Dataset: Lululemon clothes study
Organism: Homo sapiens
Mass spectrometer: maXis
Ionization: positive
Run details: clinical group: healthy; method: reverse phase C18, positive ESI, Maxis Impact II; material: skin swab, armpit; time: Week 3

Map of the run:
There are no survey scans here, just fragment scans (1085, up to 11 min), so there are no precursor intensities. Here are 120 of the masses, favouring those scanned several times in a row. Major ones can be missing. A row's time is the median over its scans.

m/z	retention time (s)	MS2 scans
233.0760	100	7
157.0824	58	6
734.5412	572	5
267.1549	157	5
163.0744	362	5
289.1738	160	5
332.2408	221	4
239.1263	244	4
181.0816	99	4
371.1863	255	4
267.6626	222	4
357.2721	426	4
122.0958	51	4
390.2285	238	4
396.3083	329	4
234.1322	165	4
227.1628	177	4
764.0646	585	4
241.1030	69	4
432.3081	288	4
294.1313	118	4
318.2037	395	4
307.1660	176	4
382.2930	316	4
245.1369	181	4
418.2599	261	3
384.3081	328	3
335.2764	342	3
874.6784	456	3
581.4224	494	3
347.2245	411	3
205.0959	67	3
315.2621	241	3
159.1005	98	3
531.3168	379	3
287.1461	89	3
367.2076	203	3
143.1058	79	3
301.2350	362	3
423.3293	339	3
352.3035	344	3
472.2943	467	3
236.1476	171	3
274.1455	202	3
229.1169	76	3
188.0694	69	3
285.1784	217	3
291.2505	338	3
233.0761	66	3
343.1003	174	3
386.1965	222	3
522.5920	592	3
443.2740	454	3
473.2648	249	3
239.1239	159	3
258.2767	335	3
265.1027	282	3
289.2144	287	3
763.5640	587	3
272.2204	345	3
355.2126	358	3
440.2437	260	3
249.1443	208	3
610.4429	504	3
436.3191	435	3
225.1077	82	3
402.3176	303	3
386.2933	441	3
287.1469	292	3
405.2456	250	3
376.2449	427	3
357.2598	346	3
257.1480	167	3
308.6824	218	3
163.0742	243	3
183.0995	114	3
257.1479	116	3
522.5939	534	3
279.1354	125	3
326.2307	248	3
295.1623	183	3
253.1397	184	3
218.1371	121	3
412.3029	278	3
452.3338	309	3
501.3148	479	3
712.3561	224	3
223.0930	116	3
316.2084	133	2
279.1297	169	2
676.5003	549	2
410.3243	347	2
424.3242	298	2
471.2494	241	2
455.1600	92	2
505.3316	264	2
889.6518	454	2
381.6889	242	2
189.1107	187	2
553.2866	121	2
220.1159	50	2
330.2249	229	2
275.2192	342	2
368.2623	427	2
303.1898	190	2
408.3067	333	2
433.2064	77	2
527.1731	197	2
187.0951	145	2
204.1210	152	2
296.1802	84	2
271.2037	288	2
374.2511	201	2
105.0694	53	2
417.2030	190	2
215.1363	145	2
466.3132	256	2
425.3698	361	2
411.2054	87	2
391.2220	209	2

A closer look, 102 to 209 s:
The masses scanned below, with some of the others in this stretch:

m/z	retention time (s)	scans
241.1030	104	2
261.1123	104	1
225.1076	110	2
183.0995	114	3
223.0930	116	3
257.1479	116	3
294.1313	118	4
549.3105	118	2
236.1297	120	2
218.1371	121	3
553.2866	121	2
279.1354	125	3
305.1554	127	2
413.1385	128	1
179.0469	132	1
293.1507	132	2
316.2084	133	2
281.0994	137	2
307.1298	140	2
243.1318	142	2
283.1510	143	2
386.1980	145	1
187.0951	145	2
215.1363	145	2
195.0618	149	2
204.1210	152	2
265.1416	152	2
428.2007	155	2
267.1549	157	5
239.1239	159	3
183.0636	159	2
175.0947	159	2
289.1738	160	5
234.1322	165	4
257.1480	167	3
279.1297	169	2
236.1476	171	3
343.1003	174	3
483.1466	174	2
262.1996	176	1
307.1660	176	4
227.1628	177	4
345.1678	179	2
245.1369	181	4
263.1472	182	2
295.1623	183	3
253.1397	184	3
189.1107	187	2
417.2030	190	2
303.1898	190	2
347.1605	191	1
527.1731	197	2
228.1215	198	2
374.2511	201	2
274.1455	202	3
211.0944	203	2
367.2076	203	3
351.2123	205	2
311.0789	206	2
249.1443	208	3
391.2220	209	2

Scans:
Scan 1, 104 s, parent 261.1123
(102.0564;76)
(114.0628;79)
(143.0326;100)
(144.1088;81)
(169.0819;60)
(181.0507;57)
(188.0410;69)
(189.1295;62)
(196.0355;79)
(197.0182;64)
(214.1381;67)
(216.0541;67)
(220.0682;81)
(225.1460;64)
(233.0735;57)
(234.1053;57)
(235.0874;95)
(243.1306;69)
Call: Mass differences fit C2H7N to 216.0541. Fragments with one fitting formula: 102.0564 C4H8NO2+. Formula: undetermined. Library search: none.

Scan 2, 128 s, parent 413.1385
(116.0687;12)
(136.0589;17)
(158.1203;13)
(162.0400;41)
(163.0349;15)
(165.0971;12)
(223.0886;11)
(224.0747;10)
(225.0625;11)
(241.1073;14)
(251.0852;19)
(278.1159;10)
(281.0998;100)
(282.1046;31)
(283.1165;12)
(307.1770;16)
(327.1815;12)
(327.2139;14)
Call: [M+H]+ of C15H20N6O8; best candidate, uncertain: N6-Threonylcarbamoyladenosine, CC(O)C(NC(=O)Nc1ncnc2c1ncn2C1OC(CO)C(O)C1O)C(=O)O. (p = 0.60). Class: Purine nucleosides.
Chance of each structure for C15H20N6O8 [M+H]+: N6-Threonylcarbamoyladenosine, CC(O)C(NC(=O)Nc1ncnc2c1ncn2C1OC(CO)C(O)C1O)C(=O)O 0.60; CC(O)C(NC(=O)Nc1ncnc2c1ncn2C1(O)COC(CO)C1O)C(=O)O 0.07; CC(O)C(NC(=O)Nc1ncnc2c1ncn2C1(CO)OCC(O)C1O)C(=O)O 0.04; other 0.29
Annotated peaks: m/z 165.0971 C4H13N4O3+; m/z 224.0747 C7H14NO7+; m/z 251.0852 C8H15N2O7+; m/z 278.1159 C13H16N3O4+; m/z 281.0998 C10H13N6O4+

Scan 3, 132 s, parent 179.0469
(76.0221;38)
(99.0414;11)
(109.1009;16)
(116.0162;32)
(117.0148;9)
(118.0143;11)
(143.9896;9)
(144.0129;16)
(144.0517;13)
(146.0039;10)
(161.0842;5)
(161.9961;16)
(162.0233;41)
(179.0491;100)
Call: [M+H]+ of C5H10N2O3S; probably Cys-gly, NC(CS)C(=O)NCC(=O)O or a near isomer. (p = 0.79). Class: Carboxylic acids and derivatives.
Annotated peaks: m/z 76.0221 C2H6NS+; m/z 116.0162 C4H6NOS+ loss of CH5NO2; m/z 144.0129 C5H6NO2S+ loss of H2O + NH3; m/z 162.0233 C5H8NO3S+ loss of NH3; m/z 179.0491 C5H11N2O3S+ (precursor)

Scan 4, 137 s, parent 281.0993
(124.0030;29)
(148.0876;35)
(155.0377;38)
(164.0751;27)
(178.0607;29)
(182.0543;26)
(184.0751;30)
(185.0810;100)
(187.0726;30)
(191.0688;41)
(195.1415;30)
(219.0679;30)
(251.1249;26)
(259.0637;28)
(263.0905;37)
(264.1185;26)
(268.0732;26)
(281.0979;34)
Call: Mass differences fit H2O to 263.0905. Formula: undetermined. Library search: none.

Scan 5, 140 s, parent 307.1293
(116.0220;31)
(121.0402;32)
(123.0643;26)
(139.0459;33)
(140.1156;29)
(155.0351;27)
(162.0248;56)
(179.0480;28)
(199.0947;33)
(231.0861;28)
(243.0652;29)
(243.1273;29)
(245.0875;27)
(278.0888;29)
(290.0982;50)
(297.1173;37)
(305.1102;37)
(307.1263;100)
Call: Formula: undetermined. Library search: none.

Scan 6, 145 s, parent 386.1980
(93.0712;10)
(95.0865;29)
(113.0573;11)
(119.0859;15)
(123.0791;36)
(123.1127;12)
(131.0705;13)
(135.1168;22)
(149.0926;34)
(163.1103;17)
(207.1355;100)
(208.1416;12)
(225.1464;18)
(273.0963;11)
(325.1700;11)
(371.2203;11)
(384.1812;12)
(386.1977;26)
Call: Fragments with one fitting formula: 95.0865 C7H11+, 93.0712 C7H9+. Formula: undetermined. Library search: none.

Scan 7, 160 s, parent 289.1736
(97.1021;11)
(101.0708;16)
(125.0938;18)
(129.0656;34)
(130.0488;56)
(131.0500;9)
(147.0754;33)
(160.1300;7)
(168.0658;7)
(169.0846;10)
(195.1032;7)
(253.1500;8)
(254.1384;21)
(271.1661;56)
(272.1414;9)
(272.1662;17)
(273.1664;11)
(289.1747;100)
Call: Likely formula C13H24N2O5 ([M+H]+, ion C13H25N2O5+). (p = 0.92). Class: Carboxylic acids and derivatives.
Chance of each structure for C13H24N2O5 [M+H]+: 5-amino-2-(3-hydroxyoctanoylamino)-5-oxopentanoic acid, CCCCCC(O)CC(=O)NC(CCC(N)=O)C(=O)O (in silico) 0.17; CCCCC(C)(O)CC(=O)NC(CCC(N)=O)C(=O)O 0.06; other 0.77
Annotated peaks: m/z 97.1021 C7H13+; m/z 101.0708 C4H9N2O+; m/z 129.0656 C5H9N2O2+; m/z 130.0488 C5H8NO3+; m/z 147.0754 C5H11N2O3+; m/z 169.0846 C9H13O3+; m/z 195.1032 C11H15O3+; m/z 254.1384 C13H20NO4+ loss of H2O + NH3; m/z 271.1661 C13H23N2O4+ loss of H2O; m/z 289.1747 C13H25N2O5+ (precursor)

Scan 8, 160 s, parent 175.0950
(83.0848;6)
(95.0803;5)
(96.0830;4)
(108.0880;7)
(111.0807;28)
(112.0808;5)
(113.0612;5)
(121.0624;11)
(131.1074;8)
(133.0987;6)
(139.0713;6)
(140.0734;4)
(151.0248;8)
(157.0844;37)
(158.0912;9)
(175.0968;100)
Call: Likely formula C8H14O4 ([M+H]+, ion C8H15O4+). (p = 0.91).
Chance of each structure for C8H14O4 [M+H]+: Suberic acid, O=C(O)CCCCCCC(=O)O 0.16; 4-hydroxy-5-[(1R)-1-hydroxyethyl]-3,5-dimethyloxolan-2-one, CC1C(=O)OC(C)(C(C)O)C1O 0.05; other 0.79
Annotated peaks: m/z 83.0848 C6H11+ loss of C2H4O4; m/z 111.0807 C7H11O+ loss of CH2O2 + H2O; m/z 113.0612 C6H9O2+ loss of C2H6O2; m/z 131.1074 C7H15O2+ loss of CO2; m/z 157.0844 C8H13O3+ loss of H2O; m/z 175.0968 C8H15O4+ (precursor)

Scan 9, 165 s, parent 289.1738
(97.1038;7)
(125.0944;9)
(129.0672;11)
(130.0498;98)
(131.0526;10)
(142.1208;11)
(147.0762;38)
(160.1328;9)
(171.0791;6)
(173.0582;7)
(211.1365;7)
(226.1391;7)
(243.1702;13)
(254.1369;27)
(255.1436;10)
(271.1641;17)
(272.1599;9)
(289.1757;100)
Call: Likely formula C13H24N2O5 ([M+H]+, ion C13H25N2O5+). (p = 0.95). Class: Carboxylic acids and derivatives.
Chance of each structure for C13H24N2O5 [M+H]+: 5-amino-2-(3-hydroxyoctanoylamino)-5-oxopentanoic acid, CCCCCC(O)CC(=O)NC(CCC(N)=O)C(=O)O (in silico) 0.18; CCCCC(C)(O)CC(=O)NC(CCC(N)=O)C(=O)O 0.06; other 0.76
Annotated peaks: m/z 125.0944 C8H13O+; m/z 129.0672 C5H9N2O2+; m/z 130.0498 C5H8NO3+; m/z 147.0762 C5H11N2O3+; m/z 160.1328 C8H18NO2+; m/z 171.0791 C12H11O+; m/z 243.1702 C12H23N2O3+ loss of CH2O2; m/z 254.1369 C13H20NO4+ loss of H2O + NH3; m/z 271.1641 C13H23N2O4+ loss of H2O; m/z 289.1757 C13H25N2O5+ (precursor)

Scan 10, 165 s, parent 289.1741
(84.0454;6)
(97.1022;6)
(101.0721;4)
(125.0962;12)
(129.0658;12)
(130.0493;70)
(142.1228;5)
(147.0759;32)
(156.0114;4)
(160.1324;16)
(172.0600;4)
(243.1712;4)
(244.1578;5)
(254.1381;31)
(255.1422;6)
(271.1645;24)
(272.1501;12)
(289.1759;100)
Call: Likely formula C13H24N2O5 ([M+H]+, ion C13H25N2O5+). (p = 0.97). Class: Carboxylic acids and derivatives.
Chance of each structure for C13H24N2O5 [M+H]+: 5-amino-2-(3-hydroxyoctanoylamino)-5-oxopentanoic acid, CCCCCC(O)CC(=O)NC(CCC(N)=O)C(=O)O (in silico) 0.18; CCCCC(C)(O)CC(=O)NC(CCC(N)=O)C(=O)O 0.06; other 0.76
Annotated peaks: m/z 84.0454 C4H6NO+; m/z 97.1022 C7H13+; m/z 101.0721 C4H9N2O+; m/z 125.0962 C8H13O+; m/z 129.0658 C5H9N2O2+; m/z 130.0493 C5H8NO3+; m/z 142.1228 C8H16NO+; m/z 147.0759 C5H11N2O3+; m/z 160.1324 C8H18NO2+; m/z 172.0600 C7H10NO4+; m/z 243.1712 C12H23N2O3+ loss of CH2O2; m/z 254.1381 C13H20NO4+ loss of H2O + NH3; m/z 271.1645 C13H23N2O4+ loss of H2O; m/z 272.1501 C13H22NO5+ loss of NH3; m/z 289.1759 C13H25N2O5+ (precursor)

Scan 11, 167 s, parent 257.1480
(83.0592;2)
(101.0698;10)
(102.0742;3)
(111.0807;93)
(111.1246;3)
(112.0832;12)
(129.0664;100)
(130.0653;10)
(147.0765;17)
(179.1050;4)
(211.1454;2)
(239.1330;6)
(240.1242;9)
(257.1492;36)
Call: Ion formula C12H21N2O4+; adduct and structure open. (p = 1.00). Class: Carboxylic acids and derivatives.
Annotated peaks: m/z 101.0698 C4H9N2O+; m/z 111.0807 C7H11O+; m/z 129.0664 C5H9N2O2+; m/z 130.0653 C9H8N+; m/z 147.0765 C5H11N2O3+; m/z 240.1242 C12H18NO4+ loss of NH3; m/z 257.1492 C12H21N2O4+ (precursor)

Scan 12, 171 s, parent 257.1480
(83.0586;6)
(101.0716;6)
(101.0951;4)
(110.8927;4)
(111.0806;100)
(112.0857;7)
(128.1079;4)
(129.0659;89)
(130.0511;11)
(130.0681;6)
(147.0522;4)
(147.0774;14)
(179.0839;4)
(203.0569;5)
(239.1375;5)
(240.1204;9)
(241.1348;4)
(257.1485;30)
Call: Ion formula C12H21N2O4+; adduct and structure open. (p = 1.00). Class: Carboxylic acids and derivatives.
Annotated peaks: m/z 83.0586 C4H7N2+; m/z 101.0716 C4H9N2O+; m/z 101.0951 C6H13O+; m/z 111.0806 C7H11O+; m/z 129.0659 C5H9N2O2+; m/z 130.0511 C5H8NO3+; m/z 147.0774 C5H11N2O3+; m/z 239.1375 C12H19N2O3+ loss of H2O; m/z 240.1204 C12H18NO4+ loss of NH3; m/z 257.1485 C12H21N2O4+ (precursor)

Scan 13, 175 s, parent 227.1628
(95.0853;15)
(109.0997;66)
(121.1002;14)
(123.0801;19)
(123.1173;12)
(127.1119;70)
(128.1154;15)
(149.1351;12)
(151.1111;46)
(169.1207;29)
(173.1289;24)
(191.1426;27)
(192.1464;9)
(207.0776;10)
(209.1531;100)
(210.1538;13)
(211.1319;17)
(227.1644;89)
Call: Ion formula C13H23O3+; adduct and structure open. (p = 1.00).
Annotated peaks: m/z 95.0853 C7H11+; m/z 109.0997 C8H13+; m/z 121.1002 C9H13+; m/z 123.0801 C8H11O+; m/z 123.1173 C9H15+; m/z 127.1119 C8H15O+; m/z 151.1111 C10H15O+ loss of C3H8O2; m/z 169.1207 C10H17O2+ loss of C3H6O; m/z 191.1426 C13H19O+ loss of 2 H2O; m/z 209.1531 C13H21O2+ loss of H2O; m/z 211.1319 C12H19O3+ loss of CH4; m/z 227.1644 C13H23O3+ (precursor)

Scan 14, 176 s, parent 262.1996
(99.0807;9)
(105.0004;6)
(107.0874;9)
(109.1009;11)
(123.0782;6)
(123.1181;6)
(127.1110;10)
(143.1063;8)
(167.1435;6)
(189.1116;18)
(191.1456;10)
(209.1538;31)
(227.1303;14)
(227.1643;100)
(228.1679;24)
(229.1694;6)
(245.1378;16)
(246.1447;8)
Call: Likely formula C13H24O4 ([M+NH4]+, ion C13H28NO4+). (p = 0.93).
Annotated peaks: m/z 99.0807 C6H11O+; m/z 107.0874 C8H11+; m/z 109.1009 C8H13+; m/z 123.1181 C9H15+; m/z 127.1110 C8H15O+; m/z 143.1063 C8H15O2+; m/z 167.1435 C11H19O+; m/z 189.1116 C9H17O4+ loss of C4H11N; m/z 209.1538 C13H21O2+ loss of 2 H2O + NH3; m/z 227.1643 C13H23O3+ loss of H2O + NH3

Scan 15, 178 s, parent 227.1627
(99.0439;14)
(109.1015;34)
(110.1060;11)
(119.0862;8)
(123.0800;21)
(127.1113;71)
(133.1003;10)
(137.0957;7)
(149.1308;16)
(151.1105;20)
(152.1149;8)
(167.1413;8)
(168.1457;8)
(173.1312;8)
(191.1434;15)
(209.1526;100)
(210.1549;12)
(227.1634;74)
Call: Comes out with scan 14, and together they fit one molecule, C13H24O4, as [M+NH4]+ there and [M+H-H2O]+ here. So this ion is probably C13H23O3+.
Annotated peaks: m/z 99.0439 C5H7O2+; m/z 109.1015 C8H13+; m/z 119.0862 C9H11+; m/z 123.0800 C8H11O+; m/z 127.1113 C8H15O+; m/z 133.1003 C10H13+; m/z 137.0957 C9H13O+ loss of C4H10O2; m/z 149.1308 C11H17+ loss of C2H6O3; m/z 151.1105 C10H15O+ loss of C3H8O2; m/z 167.1413 C11H19O+ loss of C2H4O2; m/z 173.1312 C13H17+ loss of 3 H2O; m/z 191.1434 C13H19O+ loss of 2 H2O; m/z 209.1526 C13H21O2+ loss of H2O; m/z 227.1634 C13H23O3+ (precursor)

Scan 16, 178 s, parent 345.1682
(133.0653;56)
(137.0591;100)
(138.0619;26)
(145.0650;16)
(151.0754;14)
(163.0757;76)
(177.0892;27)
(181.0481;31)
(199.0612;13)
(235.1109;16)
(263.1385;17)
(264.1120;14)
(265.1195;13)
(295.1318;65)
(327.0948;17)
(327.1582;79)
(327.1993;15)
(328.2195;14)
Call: Ion formula C20H25O5+; adduct and structure open. (p = 1.00).
Annotated peaks: m/z 133.0653 C9H9O+; m/z 137.0591 C8H9O2+; m/z 145.0650 C10H9O+; m/z 151.0754 C9H11O2+; m/z 163.0757 C10H11O2+; m/z 177.0892 C11H13O2+; m/z 181.0481 C9H9O4+; m/z 199.0612 C9H11O5+; m/z 235.1109 C17H15O+; m/z 265.1195 C18H17O2+; m/z 295.1318 C19H19O3+; m/z 327.1582 C20H23O4+ loss of H2O

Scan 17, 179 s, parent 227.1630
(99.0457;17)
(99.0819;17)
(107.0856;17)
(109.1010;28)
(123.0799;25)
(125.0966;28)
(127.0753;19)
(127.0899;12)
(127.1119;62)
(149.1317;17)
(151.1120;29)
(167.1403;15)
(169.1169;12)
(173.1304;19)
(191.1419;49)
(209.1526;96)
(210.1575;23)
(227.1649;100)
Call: Appears at about the same time as scan 14, and the two masses fit one molecule, C13H24O4, as [M+NH4]+ there and [M+H-H2O]+ here. So this ion is probably C13H23O3+.
Annotated peaks: m/z 99.0457 C5H7O2+; m/z 99.0819 C6H11O+; m/z 107.0856 C8H11+; m/z 109.1010 C8H13+; m/z 123.0799 C8H11O+; m/z 125.0966 C8H13O+; m/z 127.0753 C7H11O2+; m/z 127.1119 C8H15O+; m/z 149.1317 C11H17+ loss of C2H6O3; m/z 151.1120 C10H15O+ loss of C3H8O2; m/z 191.1419 C13H19O+ loss of 2 H2O; m/z 209.1526 C13H21O2+ loss of H2O; m/z 227.1649 C13H23O3+ (precursor)

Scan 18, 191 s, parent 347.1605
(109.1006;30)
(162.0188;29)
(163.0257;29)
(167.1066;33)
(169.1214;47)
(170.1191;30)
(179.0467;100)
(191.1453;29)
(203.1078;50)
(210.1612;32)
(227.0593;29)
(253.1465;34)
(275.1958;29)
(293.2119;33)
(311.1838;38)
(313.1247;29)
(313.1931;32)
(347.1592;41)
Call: Mass differences fit HCl to 311.1838. Candidate ion formulas, none certain: C18H23N2O5+ 0.21. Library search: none.

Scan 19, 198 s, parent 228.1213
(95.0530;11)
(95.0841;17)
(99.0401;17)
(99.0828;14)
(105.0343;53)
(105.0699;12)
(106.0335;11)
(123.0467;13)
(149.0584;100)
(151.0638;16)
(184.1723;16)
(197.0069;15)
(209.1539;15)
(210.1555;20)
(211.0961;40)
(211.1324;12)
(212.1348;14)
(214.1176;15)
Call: Ion formula C11H18NO4+; adduct and structure open. A better scan would help confirm this.

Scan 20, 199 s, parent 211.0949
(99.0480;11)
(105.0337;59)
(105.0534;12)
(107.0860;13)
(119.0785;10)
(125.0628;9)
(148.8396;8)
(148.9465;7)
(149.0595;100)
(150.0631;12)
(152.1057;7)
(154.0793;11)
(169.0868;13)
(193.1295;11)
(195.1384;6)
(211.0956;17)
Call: [M+H]+ of C11H14O4, probably 2-(2-Hydroxyethoxy)ethyl benzoate, O=C(OCCOCCO)c1ccccc1. (p = 0.76). Class: Benzene and substituted derivatives. A better scan would help confirm this.
Chance of each structure for C11H14O4 [M+H]+: 2-(2-Hydroxyethoxy)ethyl benzoate, O=C(OCCOCCO)c1ccccc1 0.76; other 0.24
Annotated peaks: m/z 105.0337 C7H5O+ benzoyl; m/z 105.0534 C4H9O3+ (*OCCOCCO); m/z 107.0860 C8H11+; m/z 149.0595 C9H9O2+ (*CCOC(=O)c1ccccc1); m/z 169.0868 C9H13O3+ loss of C2H2O; m/z 211.0956 C11H15O4+ (precursor)

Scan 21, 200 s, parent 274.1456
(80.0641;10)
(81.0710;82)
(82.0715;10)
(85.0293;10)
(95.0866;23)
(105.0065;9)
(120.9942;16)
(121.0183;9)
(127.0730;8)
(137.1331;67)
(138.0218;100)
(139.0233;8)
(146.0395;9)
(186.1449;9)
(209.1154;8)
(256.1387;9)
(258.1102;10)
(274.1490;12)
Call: Likely formula C13H23NO3S ([M+H]+, ion C13H24NO3S+). (p = 0.91).
Chance of each structure for C13H23NO3S [M+H]+: CC1(C)C2CCC1(C)C(NC(=O)CS(C)(=O)=O)C2 (in silico) 0.14; other 0.86
Annotated peaks: m/z 81.0710 C6H9+; m/z 85.0293 C4H5O2+; m/z 95.0866 C7H11+; m/z 120.9942 C3H5O3S+; m/z 137.1331 C10H17+; m/z 138.0218 C3H8NO3S+; m/z 209.1154 C12H17O3+; m/z 256.1387 C13H22NO2S+ loss of H2O; m/z 274.1490 C13H24NO3S+ (precursor)

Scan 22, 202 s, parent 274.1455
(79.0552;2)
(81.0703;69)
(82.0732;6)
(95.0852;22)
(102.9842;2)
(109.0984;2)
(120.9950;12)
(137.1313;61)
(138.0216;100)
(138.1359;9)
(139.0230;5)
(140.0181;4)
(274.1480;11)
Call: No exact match. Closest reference: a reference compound, CC(C)=CCCC(C)=CCNC(CCS)C(=O)O ([M+H]+ 272.1679), shifted by +1.9793 (+O -CH2). 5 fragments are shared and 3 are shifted. So [M+H]+ of C13H23NO3S. The scaffold is a hypothesis.
Annotated peaks: m/z 79.0552 C6H7+; m/z 81.0703 C6H9+; m/z 95.0852 C7H11+; m/z 137.1313 C10H17+; m/z 138.0216 C3H8NO3S+; m/z 274.1480 C13H24NO3S+ (precursor)

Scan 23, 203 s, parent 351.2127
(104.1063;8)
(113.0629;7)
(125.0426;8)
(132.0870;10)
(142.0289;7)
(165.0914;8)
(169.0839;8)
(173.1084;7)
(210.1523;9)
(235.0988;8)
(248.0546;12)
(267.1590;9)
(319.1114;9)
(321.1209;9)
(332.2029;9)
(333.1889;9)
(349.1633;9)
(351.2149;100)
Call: Ion formula probably C20H31O5+. A better scan would help confirm this.

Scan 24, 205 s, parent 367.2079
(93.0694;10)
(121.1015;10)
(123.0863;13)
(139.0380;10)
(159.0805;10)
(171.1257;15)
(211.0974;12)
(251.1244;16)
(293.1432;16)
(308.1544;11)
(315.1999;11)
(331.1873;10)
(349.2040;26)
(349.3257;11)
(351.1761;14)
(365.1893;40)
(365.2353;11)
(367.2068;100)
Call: Mass differences fit 2 H2O to 331.1873. Formula: undetermined. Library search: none.

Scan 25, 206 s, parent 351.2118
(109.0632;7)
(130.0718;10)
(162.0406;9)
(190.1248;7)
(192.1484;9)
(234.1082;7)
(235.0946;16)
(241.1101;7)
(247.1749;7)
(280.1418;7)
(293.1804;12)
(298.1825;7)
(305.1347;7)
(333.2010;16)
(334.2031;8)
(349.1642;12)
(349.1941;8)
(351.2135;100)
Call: Ion formula probably C20H31O5+. A better scan would help confirm this.

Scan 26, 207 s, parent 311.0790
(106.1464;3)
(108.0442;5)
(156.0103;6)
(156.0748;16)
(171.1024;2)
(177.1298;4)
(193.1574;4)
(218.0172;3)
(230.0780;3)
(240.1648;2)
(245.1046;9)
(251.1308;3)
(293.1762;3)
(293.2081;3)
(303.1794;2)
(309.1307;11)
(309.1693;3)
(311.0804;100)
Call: Ion formula probably C12H15N4O4S+.

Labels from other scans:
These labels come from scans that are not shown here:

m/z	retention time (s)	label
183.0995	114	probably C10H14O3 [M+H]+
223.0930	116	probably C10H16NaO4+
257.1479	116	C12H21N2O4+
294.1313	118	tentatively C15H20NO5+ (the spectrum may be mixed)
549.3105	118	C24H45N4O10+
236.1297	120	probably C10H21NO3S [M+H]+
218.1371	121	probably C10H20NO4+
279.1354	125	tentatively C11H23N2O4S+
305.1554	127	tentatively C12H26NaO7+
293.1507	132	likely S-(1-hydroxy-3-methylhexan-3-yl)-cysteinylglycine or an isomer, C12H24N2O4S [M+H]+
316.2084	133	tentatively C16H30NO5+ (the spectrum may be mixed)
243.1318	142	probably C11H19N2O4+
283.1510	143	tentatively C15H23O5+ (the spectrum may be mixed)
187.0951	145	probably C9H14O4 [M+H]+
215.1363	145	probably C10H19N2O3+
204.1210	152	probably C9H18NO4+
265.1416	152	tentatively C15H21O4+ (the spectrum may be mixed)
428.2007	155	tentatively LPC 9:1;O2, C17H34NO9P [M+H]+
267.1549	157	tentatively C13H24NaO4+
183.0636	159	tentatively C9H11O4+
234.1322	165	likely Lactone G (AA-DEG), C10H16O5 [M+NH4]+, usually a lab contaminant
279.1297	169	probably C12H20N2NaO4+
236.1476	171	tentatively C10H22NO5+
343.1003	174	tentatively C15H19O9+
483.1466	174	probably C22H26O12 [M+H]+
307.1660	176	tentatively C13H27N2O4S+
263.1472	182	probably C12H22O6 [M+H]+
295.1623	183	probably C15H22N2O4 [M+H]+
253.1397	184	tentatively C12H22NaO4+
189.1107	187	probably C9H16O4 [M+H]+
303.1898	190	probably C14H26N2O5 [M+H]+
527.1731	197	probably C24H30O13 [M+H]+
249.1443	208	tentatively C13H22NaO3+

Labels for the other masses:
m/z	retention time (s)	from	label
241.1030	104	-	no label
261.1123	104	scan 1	no label
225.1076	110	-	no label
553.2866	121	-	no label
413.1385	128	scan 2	tentatively N6-Threonylcarbamoyladenosine, C15H20N6O8 [M+H]+
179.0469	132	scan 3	likely Cys-gly or an isomer, C5H10N2O3S [M+H]+
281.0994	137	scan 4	no label
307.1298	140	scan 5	no label
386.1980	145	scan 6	no label
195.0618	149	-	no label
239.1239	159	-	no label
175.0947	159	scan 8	probably C8H14O4 [M+H]+
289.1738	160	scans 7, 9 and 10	probably C13H24N2O5 [M+H]+
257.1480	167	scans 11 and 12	C12H21N2O4+
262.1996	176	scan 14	probably C13H24O4 [M+NH4]+
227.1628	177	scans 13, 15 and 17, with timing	probably [M+H-H2O]+ of the molecule that gives 262.1996 (C13H24O4)
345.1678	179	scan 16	C20H25O5+
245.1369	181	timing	probably [M+H-H2O]+ of the molecule that gives 263.1472 (C12H22O6)
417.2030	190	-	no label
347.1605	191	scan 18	no label
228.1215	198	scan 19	probably C11H18NO4+
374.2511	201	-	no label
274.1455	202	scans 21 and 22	probably C13H23NO3S [M+H]+
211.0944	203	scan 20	likely 2-(2-Hydroxyethoxy)ethyl benzoate, C11H14O4 [M+H]+, usually a lab contaminant
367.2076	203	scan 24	no label
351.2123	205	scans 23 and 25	tentatively C20H31O5+
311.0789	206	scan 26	tentatively C12H15N4O4S+
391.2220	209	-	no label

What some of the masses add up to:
- At 176 s, 2 masses probably come from one molecule, C13H24O4: 262.1996 [M+NH4]+ and 227.1628 [M+H-H2O]+.
- At 182 s, 2 masses probably come from one molecule, C12H22O6: 263.1472 [M+H]+ and 245.1369 [M+H-H2O]+.